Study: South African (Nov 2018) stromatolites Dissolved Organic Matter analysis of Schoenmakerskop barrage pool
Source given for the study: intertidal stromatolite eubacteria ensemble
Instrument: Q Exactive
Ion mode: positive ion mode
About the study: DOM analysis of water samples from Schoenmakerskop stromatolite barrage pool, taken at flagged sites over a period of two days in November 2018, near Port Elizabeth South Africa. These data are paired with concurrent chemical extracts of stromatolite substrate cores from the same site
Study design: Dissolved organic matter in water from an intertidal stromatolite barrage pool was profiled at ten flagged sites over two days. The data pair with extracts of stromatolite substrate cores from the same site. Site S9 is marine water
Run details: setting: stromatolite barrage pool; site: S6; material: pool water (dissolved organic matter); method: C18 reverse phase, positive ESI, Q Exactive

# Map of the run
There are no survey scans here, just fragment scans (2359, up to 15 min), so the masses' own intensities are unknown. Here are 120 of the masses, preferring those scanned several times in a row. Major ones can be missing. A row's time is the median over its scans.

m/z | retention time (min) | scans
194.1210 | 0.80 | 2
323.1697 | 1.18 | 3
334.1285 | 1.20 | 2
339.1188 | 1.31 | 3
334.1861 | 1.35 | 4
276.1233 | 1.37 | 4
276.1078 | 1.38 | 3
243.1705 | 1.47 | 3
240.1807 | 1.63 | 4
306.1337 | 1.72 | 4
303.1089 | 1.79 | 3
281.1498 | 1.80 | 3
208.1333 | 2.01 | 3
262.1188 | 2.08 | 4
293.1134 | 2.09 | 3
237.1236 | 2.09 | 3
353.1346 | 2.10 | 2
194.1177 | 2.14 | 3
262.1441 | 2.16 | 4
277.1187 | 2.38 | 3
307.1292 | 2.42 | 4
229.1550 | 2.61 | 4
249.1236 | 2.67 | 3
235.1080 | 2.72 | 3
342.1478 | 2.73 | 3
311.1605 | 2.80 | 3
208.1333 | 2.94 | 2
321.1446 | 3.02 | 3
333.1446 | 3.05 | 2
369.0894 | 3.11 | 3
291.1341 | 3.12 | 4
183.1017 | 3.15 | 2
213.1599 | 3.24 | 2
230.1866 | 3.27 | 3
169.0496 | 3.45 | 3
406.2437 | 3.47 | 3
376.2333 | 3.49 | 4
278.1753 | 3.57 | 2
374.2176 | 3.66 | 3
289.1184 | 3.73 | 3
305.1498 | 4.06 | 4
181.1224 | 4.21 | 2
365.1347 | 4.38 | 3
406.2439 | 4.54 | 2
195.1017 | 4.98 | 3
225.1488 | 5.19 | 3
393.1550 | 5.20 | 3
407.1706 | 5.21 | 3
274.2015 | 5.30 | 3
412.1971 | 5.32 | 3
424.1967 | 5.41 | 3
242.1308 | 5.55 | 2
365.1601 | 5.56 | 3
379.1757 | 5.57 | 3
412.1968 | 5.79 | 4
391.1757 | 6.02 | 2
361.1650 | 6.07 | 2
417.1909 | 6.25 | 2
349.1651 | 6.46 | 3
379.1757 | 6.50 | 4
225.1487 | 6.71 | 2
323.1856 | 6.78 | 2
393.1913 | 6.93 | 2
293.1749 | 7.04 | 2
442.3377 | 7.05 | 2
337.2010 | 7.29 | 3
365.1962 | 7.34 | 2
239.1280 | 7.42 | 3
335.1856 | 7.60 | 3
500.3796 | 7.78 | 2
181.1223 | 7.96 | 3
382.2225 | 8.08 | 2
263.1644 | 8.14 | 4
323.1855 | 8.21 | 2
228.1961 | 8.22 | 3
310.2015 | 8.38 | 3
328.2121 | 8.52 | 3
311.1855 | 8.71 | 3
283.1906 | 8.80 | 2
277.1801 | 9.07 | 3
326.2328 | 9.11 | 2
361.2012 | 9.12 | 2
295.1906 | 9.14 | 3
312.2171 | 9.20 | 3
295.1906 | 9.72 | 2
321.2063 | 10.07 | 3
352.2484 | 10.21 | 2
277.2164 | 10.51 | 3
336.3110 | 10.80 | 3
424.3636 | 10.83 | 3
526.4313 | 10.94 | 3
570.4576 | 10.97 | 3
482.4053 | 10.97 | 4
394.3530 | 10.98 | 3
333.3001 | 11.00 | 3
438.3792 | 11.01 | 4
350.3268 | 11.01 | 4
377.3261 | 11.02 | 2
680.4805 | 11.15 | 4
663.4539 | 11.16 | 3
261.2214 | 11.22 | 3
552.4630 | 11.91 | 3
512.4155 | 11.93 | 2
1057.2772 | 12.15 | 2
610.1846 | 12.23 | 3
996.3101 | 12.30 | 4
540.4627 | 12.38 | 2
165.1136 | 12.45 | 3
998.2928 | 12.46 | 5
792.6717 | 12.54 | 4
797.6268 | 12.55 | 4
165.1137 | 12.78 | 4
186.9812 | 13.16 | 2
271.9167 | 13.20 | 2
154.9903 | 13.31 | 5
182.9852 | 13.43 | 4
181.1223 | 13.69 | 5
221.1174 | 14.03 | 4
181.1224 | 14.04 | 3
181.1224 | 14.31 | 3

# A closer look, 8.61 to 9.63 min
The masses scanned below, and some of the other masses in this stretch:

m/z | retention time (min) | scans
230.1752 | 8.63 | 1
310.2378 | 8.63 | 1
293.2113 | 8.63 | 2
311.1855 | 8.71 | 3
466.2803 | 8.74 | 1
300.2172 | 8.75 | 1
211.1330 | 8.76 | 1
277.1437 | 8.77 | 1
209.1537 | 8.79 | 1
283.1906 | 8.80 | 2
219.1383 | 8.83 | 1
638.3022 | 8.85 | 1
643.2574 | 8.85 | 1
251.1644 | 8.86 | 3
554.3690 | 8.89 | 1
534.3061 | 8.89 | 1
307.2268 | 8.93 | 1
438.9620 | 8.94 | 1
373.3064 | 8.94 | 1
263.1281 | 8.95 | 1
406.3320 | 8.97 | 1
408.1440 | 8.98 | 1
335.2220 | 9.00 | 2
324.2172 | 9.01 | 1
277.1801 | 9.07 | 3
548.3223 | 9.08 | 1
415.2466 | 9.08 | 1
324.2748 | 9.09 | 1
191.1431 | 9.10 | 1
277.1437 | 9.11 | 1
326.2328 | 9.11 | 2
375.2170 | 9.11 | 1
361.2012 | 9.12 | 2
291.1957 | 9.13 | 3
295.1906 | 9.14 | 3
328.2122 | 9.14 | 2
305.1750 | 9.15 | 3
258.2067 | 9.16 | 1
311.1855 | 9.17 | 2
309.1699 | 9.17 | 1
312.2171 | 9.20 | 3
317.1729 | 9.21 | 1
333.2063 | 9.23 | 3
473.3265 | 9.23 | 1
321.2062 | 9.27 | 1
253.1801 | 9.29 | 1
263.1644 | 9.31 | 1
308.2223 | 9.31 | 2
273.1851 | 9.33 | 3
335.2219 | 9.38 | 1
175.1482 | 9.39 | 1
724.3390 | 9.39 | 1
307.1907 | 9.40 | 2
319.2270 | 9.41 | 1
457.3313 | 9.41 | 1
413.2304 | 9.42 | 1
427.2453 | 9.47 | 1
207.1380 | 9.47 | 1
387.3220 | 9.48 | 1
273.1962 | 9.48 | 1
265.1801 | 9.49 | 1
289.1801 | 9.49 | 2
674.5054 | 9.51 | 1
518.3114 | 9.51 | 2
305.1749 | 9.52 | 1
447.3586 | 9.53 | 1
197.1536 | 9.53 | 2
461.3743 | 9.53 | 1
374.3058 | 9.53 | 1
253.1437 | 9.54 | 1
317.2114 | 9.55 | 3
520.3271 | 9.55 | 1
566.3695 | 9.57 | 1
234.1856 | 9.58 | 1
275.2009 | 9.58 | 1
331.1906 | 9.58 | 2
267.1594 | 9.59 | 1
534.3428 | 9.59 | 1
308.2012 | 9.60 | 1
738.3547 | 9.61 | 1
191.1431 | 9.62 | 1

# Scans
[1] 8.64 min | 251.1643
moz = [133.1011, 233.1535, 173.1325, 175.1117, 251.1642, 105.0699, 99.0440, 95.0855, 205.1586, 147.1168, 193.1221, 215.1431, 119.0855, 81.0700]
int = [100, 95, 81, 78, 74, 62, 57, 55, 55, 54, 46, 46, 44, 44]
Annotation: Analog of parthenolide (C=C1C(=O)OC2C1CCC(C)=CCCC1(C)OC21); mass difference +2.0157, +H2. That gives C15H22O3 ([M+H]+). Reads as two more hydrogens (a reduced form). The scaffold is a hypothesis.
Peak formulas, by exact mass: 81.0700: C6H9+; 95.0855: C7H11+; 105.0699: C8H9+; 119.0855: C9H11+; 147.1168: C11H15+; 173.1325: C13H17+ (loss of C2H6O3); 175.1117: C12H15O+ (loss of C3H8O2); 193.1221: C12H17O2+ (loss of C3H6O); 205.1586: C14H21O+ (loss of CH2O2); 215.1431: C15H19O+ (loss of 2 H2O); 233.1535: C15H21O2+ (loss of H2O); 251.1642: C15H23O3+ precursor

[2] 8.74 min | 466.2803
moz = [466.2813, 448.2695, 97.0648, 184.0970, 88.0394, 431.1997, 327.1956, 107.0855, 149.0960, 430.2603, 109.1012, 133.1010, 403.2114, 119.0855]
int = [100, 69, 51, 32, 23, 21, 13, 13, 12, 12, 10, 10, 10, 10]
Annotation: Composition C25H40NO7+; not identified further. (p = 0.99).
Peak formulas, by exact mass: 88.0394: C3H6NO2+; 97.0648: C6H9O+; 107.0855: C8H11+; 109.1012: C8H13+; 119.0855: C9H11+; 149.0960: C10H13O+; 184.0970: C9H14NO3+; 403.2114: C23H31O6+; 448.2695: C25H38NO6+ (loss of H2O); 466.2813: C25H40NO7+ precursor

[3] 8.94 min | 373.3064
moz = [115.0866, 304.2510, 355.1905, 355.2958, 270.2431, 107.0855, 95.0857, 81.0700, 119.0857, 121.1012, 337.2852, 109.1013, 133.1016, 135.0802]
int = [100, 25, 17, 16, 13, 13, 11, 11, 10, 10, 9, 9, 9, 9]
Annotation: Likely formula C20H40N2O4 ([M+H]+, ion C20H41N2O4+). (p = 0.93).
Structure candidates for C20H40N2O4 [M+H]+, most likely first: CCCCCCCCCCCCC(O)CC(=O)NC(CCCN)C(=O)O (in silico) (0.14); other (0.86)
Peak formulas, by exact mass: 81.0700: C6H9+; 95.0857: C7H11+; 107.0855: C8H11+; 109.1013: C8H13+; 115.0866: C5H11N2O+; 119.0857: C9H11+; 135.0802: C9H11O+; 270.2431: C16H32NO2+; 304.2510: C19H32N2O+•; 337.2852: C20H37N2O2+ (loss of 2 H2O); 355.2958: C20H39N2O3+ (loss of H2O)

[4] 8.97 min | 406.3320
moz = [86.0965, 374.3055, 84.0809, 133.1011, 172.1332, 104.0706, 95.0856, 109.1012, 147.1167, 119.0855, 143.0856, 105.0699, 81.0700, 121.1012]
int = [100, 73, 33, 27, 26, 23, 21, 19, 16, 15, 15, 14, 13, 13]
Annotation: Composition C25H44NO3+; not identified further. (p = 0.97).
Peak formulas, by exact mass: 81.0700: C6H9+; 84.0809: C5H10N+; 86.0965: C5H12N+; 95.0856: C7H11+; 104.0706: C4H10NO2+; 105.0699: C8H9+; 109.1012: C8H13+; 119.0855: C9H11+; 143.0856: C11H11+; 147.1167: C11H15+; 172.1332: C9H18NO2+; 374.3055: C24H40NO2+ (loss of CH4O)

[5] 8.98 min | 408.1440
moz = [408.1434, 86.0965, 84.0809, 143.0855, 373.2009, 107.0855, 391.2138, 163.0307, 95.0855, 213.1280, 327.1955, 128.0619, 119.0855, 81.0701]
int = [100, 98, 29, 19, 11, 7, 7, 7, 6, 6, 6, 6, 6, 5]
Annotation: Candidate ion formulas, none certain: C23H22NO6+ 0.65; C15H26N3O8S+ 0.27. Top candidate: [M+H]+ of C23H21NO6. Assuming C23H22NO6+: fragments: 213.1280 C15H17O+, 143.0855 C11H11+, 119.0855 C9H11+, 107.0855 C8H11+, 95.0855 C7H11+, 86.0965 C5H12N+, 84.0809 C5H10N+, 81.0701 C6H9+. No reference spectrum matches.

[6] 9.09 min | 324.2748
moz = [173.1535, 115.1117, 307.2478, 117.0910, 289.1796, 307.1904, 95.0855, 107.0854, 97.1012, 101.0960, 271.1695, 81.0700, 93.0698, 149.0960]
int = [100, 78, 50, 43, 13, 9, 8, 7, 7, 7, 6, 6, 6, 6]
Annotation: Likely formula C16H34O5 ([M+NH4]+, ion C16H38NO5+). (p = 0.98). Likely class: Organooxygen compounds.
Structure candidates for C16H34O5 [M+NH4]+, most likely first: CCCCOCC(C)OCC(C)OCC(C)OCC(C)O (0.09); 3-[3-[3-(3-butoxypropoxy)propoxy]propoxy]propan-1-ol, CCCCOCCCOCCCOCCCOCCCO (0.08); other (0.83)
Peak formulas, by exact mass: 81.0700: C6H9+; 93.0698: C7H9+; 95.0855: C7H11+; 97.1012: C7H13+; 101.0960: C6H13O+; 107.0854: C8H11+; 115.1117: C7H15O+; 117.0910: C6H13O2+; 149.0960: C10H13O+; 173.1535: C10H21O2+; 307.2478: C16H35O5+ (loss of NH3)

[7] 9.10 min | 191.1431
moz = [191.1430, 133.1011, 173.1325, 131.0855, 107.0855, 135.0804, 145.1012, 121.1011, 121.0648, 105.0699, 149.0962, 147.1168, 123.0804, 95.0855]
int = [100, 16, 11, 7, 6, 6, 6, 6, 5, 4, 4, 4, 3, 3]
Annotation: Level 3: related to the [M+H]+ ion of b-Caryophyllene oxide, C=C1CCC2OC2(C)CCC2C1CC2(C)C, with -C2H6 (-30.0470 Da). Likely C13H18O, observed as [M+H]+. The scaffold is a hypothesis.
Peak formulas, by exact mass: 95.0855: C7H11+ (loss of C6H8O); 105.0699: C8H9+ (loss of C5H10O); 107.0855: C8H11+ (loss of C5H8O); 121.0648: C8H9O+ (loss of C5H10); 131.0855: C10H11+ (loss of C3H8O); 135.0804: C9H11O+ (loss of C4H8); 145.1012: C11H13+ (loss of C2H6O); 147.1168: C11H15+ (loss of C2H4O); 149.0962: C10H13O+ (loss of C3H6); 173.1325: C13H17+ (loss of H2O); 191.1430: C13H19O+ precursor

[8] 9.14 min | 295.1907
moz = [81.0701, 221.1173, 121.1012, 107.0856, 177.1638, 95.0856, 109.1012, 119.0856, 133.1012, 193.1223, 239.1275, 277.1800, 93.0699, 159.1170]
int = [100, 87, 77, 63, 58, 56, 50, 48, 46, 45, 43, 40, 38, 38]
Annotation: Composition C17H27O4+; not identified further. (p = 1.00).
Peak formulas, by exact mass: 81.0701: C6H9+; 93.0699: C7H9+; 95.0856: C7H11+; 107.0856: C8H11+; 109.1012: C8H13+; 119.0856: C9H11+; 159.1170: C12H15+; 177.1638: C13H21+; 193.1223: C12H17O2+; 221.1173: C13H17O3+ (loss of C4H10O); 239.1275: C13H19O4+ (loss of C4H8); 277.1800: C17H25O3+ (loss of H2O)

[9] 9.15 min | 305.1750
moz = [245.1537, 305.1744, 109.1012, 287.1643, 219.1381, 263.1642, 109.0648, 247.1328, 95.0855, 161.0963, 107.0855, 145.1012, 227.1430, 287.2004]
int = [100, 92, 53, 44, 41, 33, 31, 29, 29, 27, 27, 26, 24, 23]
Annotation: Composition C18H25O4+; not identified further. (p = 1.00).
Peak formulas, by exact mass: 95.0855: C7H11+; 107.0855: C8H11+; 109.0648: C7H9O+; 109.1012: C8H13+; 145.1012: C11H13+; 161.0963: C11H13O+; 219.1381: C14H19O2+ (loss of C4H6O2); 227.1430: C16H19O+ (loss of C2H6O3); 245.1537: C16H21O2+ (loss of C2H4O2); 247.1328: C15H19O3+ (loss of C3H6O); 263.1642: C16H23O3+ (loss of C2H2O); 287.1643: C18H23O3+ (loss of H2O); 305.1744: C18H25O4+ precursor

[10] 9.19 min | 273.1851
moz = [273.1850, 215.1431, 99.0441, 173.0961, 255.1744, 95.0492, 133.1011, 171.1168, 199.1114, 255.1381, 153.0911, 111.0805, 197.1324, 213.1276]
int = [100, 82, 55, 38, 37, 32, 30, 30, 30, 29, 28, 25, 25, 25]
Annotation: Composition C18H25O2+; not identified further. (p = 1.00).
Peak formulas, by exact mass: 95.0492: C6H7O+; 99.0441: C5H7O2+; 111.0805: C7H11O+; 153.0911: C9H13O2+; 171.1168: C13H15+; 173.0961: C12H13O+; 197.1324: C15H17+ (loss of C3H8O2); 199.1114: C14H15O+ (loss of C4H10O); 213.1276: C15H17O+ (loss of C3H8O); 215.1431: C15H19O+ (loss of C3H6O); 255.1744: C18H23O+ (loss of H2O); 273.1850: C18H25O2+ precursor

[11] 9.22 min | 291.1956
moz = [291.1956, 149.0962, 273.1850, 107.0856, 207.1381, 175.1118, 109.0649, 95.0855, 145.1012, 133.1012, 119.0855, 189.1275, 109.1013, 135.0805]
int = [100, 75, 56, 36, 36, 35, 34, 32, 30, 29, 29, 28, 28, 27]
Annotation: Composition C18H27O3+; not identified further. (p = 1.00).
Peak formulas, by exact mass: 95.0855: C7H11+; 107.0856: C8H11+; 109.0649: C7H9O+; 109.1013: C8H13+; 119.0855: C9H11+; 135.0805: C9H11O+; 145.1012: C11H13+; 149.0962: C10H13O+; 175.1118: C12H15O+; 189.1275: C13H17O+; 207.1381: C13H19O2+ (loss of C5H8O); 273.1850: C18H25O2+ (loss of H2O); 291.1956: C18H27O3+ precursor

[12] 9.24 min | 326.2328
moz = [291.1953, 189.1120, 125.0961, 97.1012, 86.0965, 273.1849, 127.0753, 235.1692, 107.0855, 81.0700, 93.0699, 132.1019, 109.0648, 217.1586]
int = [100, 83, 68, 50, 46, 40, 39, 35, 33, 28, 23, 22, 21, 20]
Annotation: Composition C18H32NO4+; not identified further. (p = 1.00).
Peak formulas, by exact mass: 81.0700: C6H9+; 86.0965: C5H12N+; 93.0699: C7H9+; 97.1012: C7H13+; 107.0855: C8H11+; 109.0648: C7H9O+; 125.0961: C8H13O+; 127.0753: C7H11O2+; 132.1019: C6H14NO2+; 189.1120: C9H17O4+; 217.1586: C15H21O+; 235.1692: C15H23O2+ (loss of C3H9NO2); 273.1849: C18H25O2+ (loss of 2 H2O + NH3); 291.1953: C18H27O3+ (loss of H2O + NH3)

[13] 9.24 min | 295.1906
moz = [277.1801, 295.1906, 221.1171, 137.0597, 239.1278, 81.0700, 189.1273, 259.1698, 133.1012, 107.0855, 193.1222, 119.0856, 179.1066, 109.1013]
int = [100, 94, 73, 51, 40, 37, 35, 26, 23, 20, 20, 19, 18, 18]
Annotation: Composition C17H27O4+; not identified further. (p = 0.99).
Peak formulas, by exact mass: 81.0700: C6H9+; 107.0855: C8H11+; 109.1013: C8H13+; 119.0856: C9H11+; 137.0597: C8H9O2+; 179.1066: C11H15O2+; 189.1273: C13H17O+; 193.1222: C12H17O2+; 221.1171: C13H17O3+ (loss of C4H10O); 239.1278: C13H19O4+ (loss of C4H8); 259.1698: C17H23O2+ (loss of 2 H2O); 277.1801: C17H25O3+ (loss of H2O); 295.1906: C17H27O4+ precursor

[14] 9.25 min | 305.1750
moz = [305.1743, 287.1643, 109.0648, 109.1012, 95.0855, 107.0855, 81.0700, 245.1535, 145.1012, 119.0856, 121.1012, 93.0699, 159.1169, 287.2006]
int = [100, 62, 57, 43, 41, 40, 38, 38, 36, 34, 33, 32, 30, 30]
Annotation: Composition C18H25O4+; not identified further. (p = 0.99).
Peak formulas, by exact mass: 81.0700: C6H9+; 93.0699: C7H9+; 95.0855: C7H11+; 107.0855: C8H11+; 109.0648: C7H9O+; 109.1012: C8H13+; 119.0856: C9H11+; 145.1012: C11H13+; 159.1169: C12H15+; 245.1535: C16H21O2+ (loss of C2H4O2); 287.1643: C18H23O3+ (loss of H2O); 305.1743: C18H25O4+ precursor

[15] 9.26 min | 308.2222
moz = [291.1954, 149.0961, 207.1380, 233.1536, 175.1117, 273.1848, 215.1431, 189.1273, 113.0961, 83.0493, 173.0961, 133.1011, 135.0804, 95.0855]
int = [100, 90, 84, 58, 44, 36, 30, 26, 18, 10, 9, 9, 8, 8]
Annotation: Composition C18H30NO3+; not identified further. (p = 1.00).
Peak formulas, by exact mass: 83.0493: C5H7O+; 95.0855: C7H11+; 113.0961: C7H13O+; 135.0804: C9H11O+; 149.0961: C10H13O+; 175.1117: C12H15O+; 189.1273: C13H17O+; 207.1380: C13H19O2+; 215.1431: C15H19O+; 233.1536: C15H21O2+ (loss of C3H9NO); 273.1848: C18H25O2+ (loss of H2O + NH3); 291.1954: C18H27O3+ (loss of NH3)

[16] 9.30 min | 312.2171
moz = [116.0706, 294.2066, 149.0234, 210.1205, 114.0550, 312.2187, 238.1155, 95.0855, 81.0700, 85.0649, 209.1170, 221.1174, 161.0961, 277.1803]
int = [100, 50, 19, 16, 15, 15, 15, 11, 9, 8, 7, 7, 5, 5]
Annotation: Likely formula C17H29NO4 ([M+H]+, ion C17H30NO4+). (p = 0.74). Likely class: Carboxylic acids and derivatives.
Peak formulas, by exact mass: 81.0700: C6H9+; 85.0649: C5H9O+; 95.0855: C7H11+; 114.0550: C5H8NO2+; 116.0706: C5H10NO2+; 149.0234: C8H5O3+; 161.0961: C11H13O+; 209.1170: C12H17O3+; 277.1803: C17H25O3+ (loss of H2O + NH3); 294.2066: C17H28NO3+ (loss of H2O); 312.2187: C17H30NO4+ precursor

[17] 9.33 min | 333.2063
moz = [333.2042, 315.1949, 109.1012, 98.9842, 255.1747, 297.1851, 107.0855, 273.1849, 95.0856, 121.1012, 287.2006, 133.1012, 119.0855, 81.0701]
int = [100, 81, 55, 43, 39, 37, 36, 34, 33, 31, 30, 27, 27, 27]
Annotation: Composition C20H29O4+; not identified further. (p = 1.00).
Peak formulas, by exact mass: 81.0701: C6H9+; 95.0856: C7H11+; 107.0855: C8H11+; 109.1012: C8H13+; 119.0855: C9H11+; 255.1747: C18H23O+ (loss of C2H6O3); 273.1849: C18H25O2+ (loss of C2H4O2); 287.2006: C19H27O2+ (loss of CH2O2); 297.1851: C20H25O2+ (loss of 2 H2O); 315.1949: C20H27O3+ (loss of H2O); 333.2042: C20H29O4+ precursor

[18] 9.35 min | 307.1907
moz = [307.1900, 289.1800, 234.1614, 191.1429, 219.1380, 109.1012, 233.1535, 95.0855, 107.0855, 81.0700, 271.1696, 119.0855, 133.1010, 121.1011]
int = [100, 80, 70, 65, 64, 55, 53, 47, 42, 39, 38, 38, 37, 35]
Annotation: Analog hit: 3a-hydroxy-3,5a,9-trimethyl-2H,3H,3aH,4H,5H,5aH,6H,7H,8H,9bH-naphtho[1,2-b]furan-2-one | CC1=C2C3OC(=O)C(C)C3(O)CCC2(C)CCC1 | [M+H]+ | delta +56.0262 | +C3H4O. Ion C18H27O4+, neutral C18H26O4. Treat the relationship as a lead only.
Peak formulas, by exact mass: 81.0700: C6H9+; 95.0855: C7H11+; 107.0855: C8H11+; 109.1012: C8H13+; 119.0855: C9H11+; 191.1429: C13H19O+; 219.1380: C14H19O2+ (loss of C4H8O2); 233.1535: C15H21O2+ (loss of C3H6O2); 234.1614: C15H22O2+•; 271.1696: C18H23O2+ (loss of 2 H2O); 289.1800: C18H25O3+ (loss of H2O); 307.1900: C18H27O4+ precursor

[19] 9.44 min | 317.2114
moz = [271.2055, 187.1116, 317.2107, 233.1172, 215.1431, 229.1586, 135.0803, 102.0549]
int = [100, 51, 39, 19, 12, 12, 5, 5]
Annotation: Composition C20H29O3+; not identified further. (p = 1.00).
Peak formulas, by exact mass: 135.0803: C9H11O+; 187.1116: C13H15O+; 215.1431: C15H19O+; 229.1586: C16H21O+ (loss of C4H8O2); 233.1172: C14H17O3+ (loss of C6H12); 271.2055: C19H27O+ (loss of CH2O2); 317.2107: C20H29O3+ precursor

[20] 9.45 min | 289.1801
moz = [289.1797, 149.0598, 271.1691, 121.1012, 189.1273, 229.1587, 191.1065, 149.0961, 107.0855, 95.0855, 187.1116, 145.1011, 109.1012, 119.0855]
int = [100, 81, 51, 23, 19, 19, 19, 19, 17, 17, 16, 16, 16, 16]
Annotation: Composition C18H25O3+; not identified further. (p = 1.00).
Peak formulas, by exact mass: 95.0855: C7H11+; 107.0855: C8H11+; 109.1012: C8H13+; 119.0855: C9H11+; 145.1011: C11H13+; 149.0598: C9H9O2+; 149.0961: C10H13O+; 187.1116: C13H15O+; 189.1273: C13H17O+; 191.1065: C12H15O2+ (loss of C6H10O); 229.1587: C16H21O+ (loss of C2H4O2); 271.1691: C18H23O2+ (loss of H2O); 289.1797: C18H25O3+ precursor

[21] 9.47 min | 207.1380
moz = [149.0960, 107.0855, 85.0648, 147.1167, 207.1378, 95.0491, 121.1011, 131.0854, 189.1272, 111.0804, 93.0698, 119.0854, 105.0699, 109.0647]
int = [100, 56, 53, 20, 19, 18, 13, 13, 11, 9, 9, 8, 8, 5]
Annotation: Composition C13H19O2+; not identified further. (p = 1.00).
Peak formulas, by exact mass: 85.0648: C5H9O+; 93.0698: C7H9+; 95.0491: C6H7O+; 105.0699: C8H9+; 107.0855: C8H11+; 109.0647: C7H9O+ (loss of C6H10O); 111.0804: C7H11O+ (loss of C6H8O); 119.0854: C9H11+ (loss of C4H8O2); 131.0854: C10H11+ (loss of C3H8O2); 147.1167: C11H15+ (loss of C2H4O2); 149.0960: C10H13O+ (loss of C3H6O); 189.1272: C13H17O+ (loss of H2O); 207.1378: C13H19O2+ precursor

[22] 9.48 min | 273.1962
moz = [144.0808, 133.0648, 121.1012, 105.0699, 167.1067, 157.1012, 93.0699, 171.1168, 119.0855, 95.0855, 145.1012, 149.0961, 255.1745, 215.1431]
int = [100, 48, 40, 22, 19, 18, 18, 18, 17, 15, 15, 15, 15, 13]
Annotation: Likely formula C17H24N2O ([M+H]+, ion C17H25N2O+). (p = 0.99). Likely class: Indoles and derivatives.
Structure candidates for C17H24N2O [M+H]+, most likely first: C7:0 Tryptamine, CCCCCCC(=O)NCCc1c[nH]c2ccccc12 (in silico) (0.10); other (0.90)
Peak formulas, by exact mass: 93.0699: C7H9+; 95.0855: C7H11+; 105.0699: C8H9+; 119.0855: C9H11+; 133.0648: C9H9O+; 144.0808: C10H10N+; 145.1012: C11H13+; 149.0961: C10H13O+; 157.1012: C12H13+; 171.1168: C13H15+; 215.1431: C15H19O+ (loss of C2H6N2)

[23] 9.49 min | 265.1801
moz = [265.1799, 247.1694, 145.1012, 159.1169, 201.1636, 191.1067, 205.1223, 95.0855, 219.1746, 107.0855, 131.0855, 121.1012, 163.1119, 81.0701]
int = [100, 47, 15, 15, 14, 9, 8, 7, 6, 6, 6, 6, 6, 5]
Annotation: Composition C16H25O3+; not identified further. (p = 1.00).
Peak formulas, by exact mass: 81.0701: C6H9+; 95.0855: C7H11+; 107.0855: C8H11+; 131.0855: C10H11+; 145.1012: C11H13+; 159.1169: C12H15+; 163.1119: C11H15O+; 191.1067: C12H15O2+ (loss of C4H10O); 201.1636: C15H21+ (loss of CH2O2 + H2O); 205.1223: C13H17O2+ (loss of C3H8O); 219.1746: C15H23O+ (loss of CH2O2); 247.1694: C16H23O2+ (loss of H2O); 265.1799: C16H25O3+ precursor

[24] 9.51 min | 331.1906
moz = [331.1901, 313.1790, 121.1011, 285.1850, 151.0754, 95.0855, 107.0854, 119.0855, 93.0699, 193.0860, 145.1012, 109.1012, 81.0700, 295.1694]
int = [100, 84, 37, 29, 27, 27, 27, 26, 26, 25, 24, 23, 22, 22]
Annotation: Composition C20H27O4+; not identified further. (p = 1.00).
Peak formulas, by exact mass: 81.0700: C6H9+; 93.0699: C7H9+; 95.0855: C7H11+; 107.0854: C8H11+; 109.1012: C8H13+; 119.0855: C9H11+; 145.1012: C11H13+; 151.0754: C9H11O2+; 193.0860: C11H13O3+; 285.1850: C19H25O2+ (loss of CH2O2); 295.1694: C20H23O2+ (loss of 2 H2O); 313.1790: C20H25O3+ (loss of H2O); 331.1901: C20H27O4+ precursor

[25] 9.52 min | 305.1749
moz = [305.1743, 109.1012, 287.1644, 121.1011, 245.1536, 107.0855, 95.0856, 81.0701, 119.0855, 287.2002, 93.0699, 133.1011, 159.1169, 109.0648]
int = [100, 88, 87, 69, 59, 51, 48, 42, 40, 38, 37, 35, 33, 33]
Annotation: Composition C18H25O4+; not identified further. (p = 1.00).
Peak formulas, by exact mass: 81.0701: C6H9+; 93.0699: C7H9+; 95.0856: C7H11+; 107.0855: C8H11+; 109.0648: C7H9O+; 109.1012: C8H13+; 119.0855: C9H11+; 159.1169: C12H15+; 245.1536: C16H21O2+ (loss of C2H4O2); 287.1644: C18H23O3+ (loss of H2O); 305.1743: C18H25O4+ precursor

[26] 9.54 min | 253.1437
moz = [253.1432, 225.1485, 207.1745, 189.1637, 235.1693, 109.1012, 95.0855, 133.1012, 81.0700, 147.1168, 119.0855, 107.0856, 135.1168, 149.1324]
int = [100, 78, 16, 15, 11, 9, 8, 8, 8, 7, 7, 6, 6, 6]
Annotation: Composition C14H21O4+; not identified further. (p = 0.97).
Peak formulas, by exact mass: 81.0700: C6H9+; 95.0855: C7H11+; 107.0856: C8H11+; 109.1012: C8H13+; 119.0855: C9H11+; 135.1168: C10H15+; 147.1168: C11H15+; 149.1324: C11H17+; 225.1485: C13H21O3+ (loss of CO); 253.1432: C14H21O4+ precursor

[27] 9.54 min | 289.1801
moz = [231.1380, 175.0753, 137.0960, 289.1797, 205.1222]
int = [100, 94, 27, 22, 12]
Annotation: Composition C18H25O3+; not identified further. (p = 1.00).
Peak formulas, by exact mass: 137.0960: C9H13O+; 175.0753: C11H11O2+; 205.1222: C13H17O2+ (loss of C5H8O); 231.1380: C15H19O2+ (loss of C3H6O); 289.1797: C18H25O3+ precursor

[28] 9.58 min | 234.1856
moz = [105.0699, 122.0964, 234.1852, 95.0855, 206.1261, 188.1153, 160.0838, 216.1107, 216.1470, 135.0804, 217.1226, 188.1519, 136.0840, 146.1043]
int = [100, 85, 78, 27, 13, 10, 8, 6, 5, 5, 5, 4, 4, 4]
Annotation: Likely formula C15H23NO ([M+H]+, ion C15H24NO+). (p = 0.95). Likely class: Fatty Acyls.
Peak formulas, by exact mass: 95.0855: C7H11+; 105.0699: C8H9+; 122.0964: C8H12N+; 135.0804: C9H11O+ (loss of C6H13N); 234.1852: C15H24NO+ precursor

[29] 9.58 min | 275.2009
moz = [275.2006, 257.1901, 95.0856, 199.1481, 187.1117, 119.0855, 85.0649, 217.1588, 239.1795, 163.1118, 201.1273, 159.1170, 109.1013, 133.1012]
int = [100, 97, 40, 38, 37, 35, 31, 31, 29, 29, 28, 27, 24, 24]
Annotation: Composition C18H27O2+; not identified further. (p = 1.00).
Peak formulas, by exact mass: 85.0649: C5H9O+; 95.0856: C7H11+; 109.1013: C8H13+; 119.0855: C9H11+; 159.1170: C12H15+; 163.1118: C11H15O+; 187.1117: C13H15O+ (loss of C5H12O); 199.1481: C15H19+ (loss of C3H8O2); 201.1273: C14H17O+ (loss of C4H10O); 217.1588: C15H21O+ (loss of C3H6O); 239.1795: C18H23+ (loss of 2 H2O); 257.1901: C18H25O+ (loss of H2O); 275.2006: C18H27O2+ precursor

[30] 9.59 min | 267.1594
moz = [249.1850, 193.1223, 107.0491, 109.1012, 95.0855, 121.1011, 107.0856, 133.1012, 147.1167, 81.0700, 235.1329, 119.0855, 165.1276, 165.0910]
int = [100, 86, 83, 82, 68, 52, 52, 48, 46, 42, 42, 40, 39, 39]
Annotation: Composition C15H23O4+; not identified further. (p = 1.00).
Structure candidates, most likely first: Dihydroartemisinin, CC1CCC2C(C)C(O)OC3OC4(C)CCC1C32OO4 as [M+H-H2O]+ (0.14); Deoxyartemisinin, CC1CCC2C(C)C(=O)OC3OC4(C)CCC1C32O4 as [M+H]+ (0.06); other (0.80)
Peak formulas, by exact mass: 81.0700: C6H9+; 95.0855: C7H11+; 107.0491: C7H7O+; 107.0856: C8H11+; 109.1012: C8H13+; 119.0855: C9H11+; 147.1167: C11H15+; 165.0910: C10H13O2+; 165.1276: C11H17O+; 193.1223: C12H17O2+ (loss of C3H6O2); 235.1329: C14H19O3+ (loss of CH4O)

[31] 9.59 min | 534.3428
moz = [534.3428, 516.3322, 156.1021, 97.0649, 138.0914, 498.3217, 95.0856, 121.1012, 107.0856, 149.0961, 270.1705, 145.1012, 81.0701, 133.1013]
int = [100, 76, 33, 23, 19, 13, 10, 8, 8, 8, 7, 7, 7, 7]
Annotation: Composition C30H48NO7+; not identified further. (p = 0.98).
Peak formulas, by exact mass: 81.0701: C6H9+; 95.0856: C7H11+; 97.0649: C6H9O+; 107.0856: C8H11+; 138.0914: C8H12NO+; 145.1012: C11H13+; 149.0961: C10H13O+; 156.1021: C8H14NO2+; 270.1705: C14H24NO4+; 498.3217: C30H44NO5+ (loss of 2 H2O); 516.3322: C30H46NO6+ (loss of H2O); 534.3428: C30H48NO7+ precursor

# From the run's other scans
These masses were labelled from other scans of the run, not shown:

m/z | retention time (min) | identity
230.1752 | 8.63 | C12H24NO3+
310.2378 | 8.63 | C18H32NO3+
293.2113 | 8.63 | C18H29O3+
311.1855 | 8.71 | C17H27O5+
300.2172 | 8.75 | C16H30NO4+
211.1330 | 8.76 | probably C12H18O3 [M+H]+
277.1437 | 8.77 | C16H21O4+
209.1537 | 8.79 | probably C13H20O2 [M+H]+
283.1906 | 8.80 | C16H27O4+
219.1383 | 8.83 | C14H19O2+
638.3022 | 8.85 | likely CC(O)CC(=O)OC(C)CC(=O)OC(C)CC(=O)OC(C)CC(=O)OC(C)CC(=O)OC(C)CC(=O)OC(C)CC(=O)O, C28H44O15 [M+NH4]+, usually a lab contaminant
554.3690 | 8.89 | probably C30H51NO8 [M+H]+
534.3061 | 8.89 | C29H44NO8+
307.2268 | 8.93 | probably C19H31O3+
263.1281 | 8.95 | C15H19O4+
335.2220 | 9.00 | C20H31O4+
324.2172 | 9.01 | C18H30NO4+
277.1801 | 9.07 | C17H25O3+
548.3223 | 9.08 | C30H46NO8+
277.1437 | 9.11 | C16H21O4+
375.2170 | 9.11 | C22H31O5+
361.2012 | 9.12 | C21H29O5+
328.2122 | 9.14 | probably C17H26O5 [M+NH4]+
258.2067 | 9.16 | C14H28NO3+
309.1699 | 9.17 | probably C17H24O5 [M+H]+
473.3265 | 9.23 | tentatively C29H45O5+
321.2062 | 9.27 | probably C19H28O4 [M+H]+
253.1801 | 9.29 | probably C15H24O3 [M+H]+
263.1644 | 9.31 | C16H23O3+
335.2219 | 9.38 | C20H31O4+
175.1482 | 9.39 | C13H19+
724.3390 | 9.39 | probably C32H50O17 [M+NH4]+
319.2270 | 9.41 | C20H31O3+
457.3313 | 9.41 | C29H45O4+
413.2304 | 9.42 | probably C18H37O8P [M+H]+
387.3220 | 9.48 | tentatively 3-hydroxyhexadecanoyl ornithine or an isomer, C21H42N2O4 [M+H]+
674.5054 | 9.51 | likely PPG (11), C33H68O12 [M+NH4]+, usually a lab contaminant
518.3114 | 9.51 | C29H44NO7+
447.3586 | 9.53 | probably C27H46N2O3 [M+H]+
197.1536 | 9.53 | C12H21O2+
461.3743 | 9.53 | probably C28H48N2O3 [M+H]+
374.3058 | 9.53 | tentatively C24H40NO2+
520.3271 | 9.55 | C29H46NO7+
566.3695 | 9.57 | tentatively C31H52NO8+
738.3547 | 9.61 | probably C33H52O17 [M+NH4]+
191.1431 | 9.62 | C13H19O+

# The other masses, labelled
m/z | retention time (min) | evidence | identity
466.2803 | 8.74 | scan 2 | C25H40NO7+
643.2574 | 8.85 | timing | probably [M+Na]+ of the molecule that gives 638.3022 (C28H44O15), usually a lab contaminant
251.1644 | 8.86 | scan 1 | probably C15H22O3 [M+H]+
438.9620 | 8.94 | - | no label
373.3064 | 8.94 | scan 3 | probably C20H40N2O4 [M+H]+
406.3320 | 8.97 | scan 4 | C25H44NO3+
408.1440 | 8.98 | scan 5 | no label
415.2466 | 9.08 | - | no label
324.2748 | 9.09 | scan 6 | probably C16H34O5 [M+NH4]+
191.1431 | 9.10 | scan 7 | probably C13H18O [M+H]+
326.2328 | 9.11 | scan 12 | C18H32NO4+
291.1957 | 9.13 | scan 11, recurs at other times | C18H27O3+ (perhaps background, or a peak's tail)
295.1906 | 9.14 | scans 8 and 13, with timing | probably [M+H-NH3]+ of the molecule that gives 312.2171 (C17H29NO4)
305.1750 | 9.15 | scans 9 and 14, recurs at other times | C18H25O4+ (perhaps background, or a peak's tail)
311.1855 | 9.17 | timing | probably [M+H]+ of the molecule that gives 328.2122 (C17H26O5)
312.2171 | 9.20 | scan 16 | probably C17H29NO4 [M+H]+
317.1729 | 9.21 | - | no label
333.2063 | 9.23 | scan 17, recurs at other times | C20H29O4+ (perhaps background, or a peak's tail)
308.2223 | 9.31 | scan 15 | C18H30NO3+
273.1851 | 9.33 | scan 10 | C18H25O2+
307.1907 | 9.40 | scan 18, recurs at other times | probably C18H26O4 [M+H]+ (perhaps background, or a peak's tail)
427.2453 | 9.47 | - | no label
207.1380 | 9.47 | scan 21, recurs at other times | C13H19O2+ (perhaps background, or a peak's tail)
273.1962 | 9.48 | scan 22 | probably C17H24N2O [M+H]+
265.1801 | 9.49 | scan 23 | C16H25O3+
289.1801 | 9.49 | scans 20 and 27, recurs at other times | C18H25O3+ (perhaps background, or a peak's tail)
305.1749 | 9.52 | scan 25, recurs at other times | C18H25O4+ (perhaps background, or a peak's tail)
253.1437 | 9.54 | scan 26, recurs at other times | C14H21O4+ (perhaps background, or a peak's tail)
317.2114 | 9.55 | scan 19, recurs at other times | C20H29O3+ (perhaps background, or a peak's tail)
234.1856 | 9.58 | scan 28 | probably C15H23NO [M+H]+
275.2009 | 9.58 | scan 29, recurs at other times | C18H27O2+ (perhaps background, or a peak's tail)
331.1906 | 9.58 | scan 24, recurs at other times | C20H27O4+ (perhaps background, or a peak's tail)
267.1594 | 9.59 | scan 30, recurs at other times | C15H23O4+ (perhaps background, or a peak's tail)
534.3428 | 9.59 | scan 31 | C30H48NO7+
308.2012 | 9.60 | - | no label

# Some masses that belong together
- At 8.85 min, 2 masses probably come from one molecule, likely CC(O)CC(=O)OC(C)CC(=O)OC(C)CC(=O)OC(C)CC(=O)OC(C)CC(=O)OC(C)CC(=O)OC(C)CC(=O)O (C28H44O15), usually a lab contaminant: 638.3022 [M+NH4]+ and 643.2574 [M+Na]+.
- At 9.14 min, 2 masses probably come from one molecule, C17H26O5: 328.2122 [M+NH4]+ and 311.1855 [M+H]+.
- At 9.20 min, 2 masses probably come from one molecule, C17H29NO4: 312.2171 [M+H]+ and 295.1906 [M+H-NH3]+.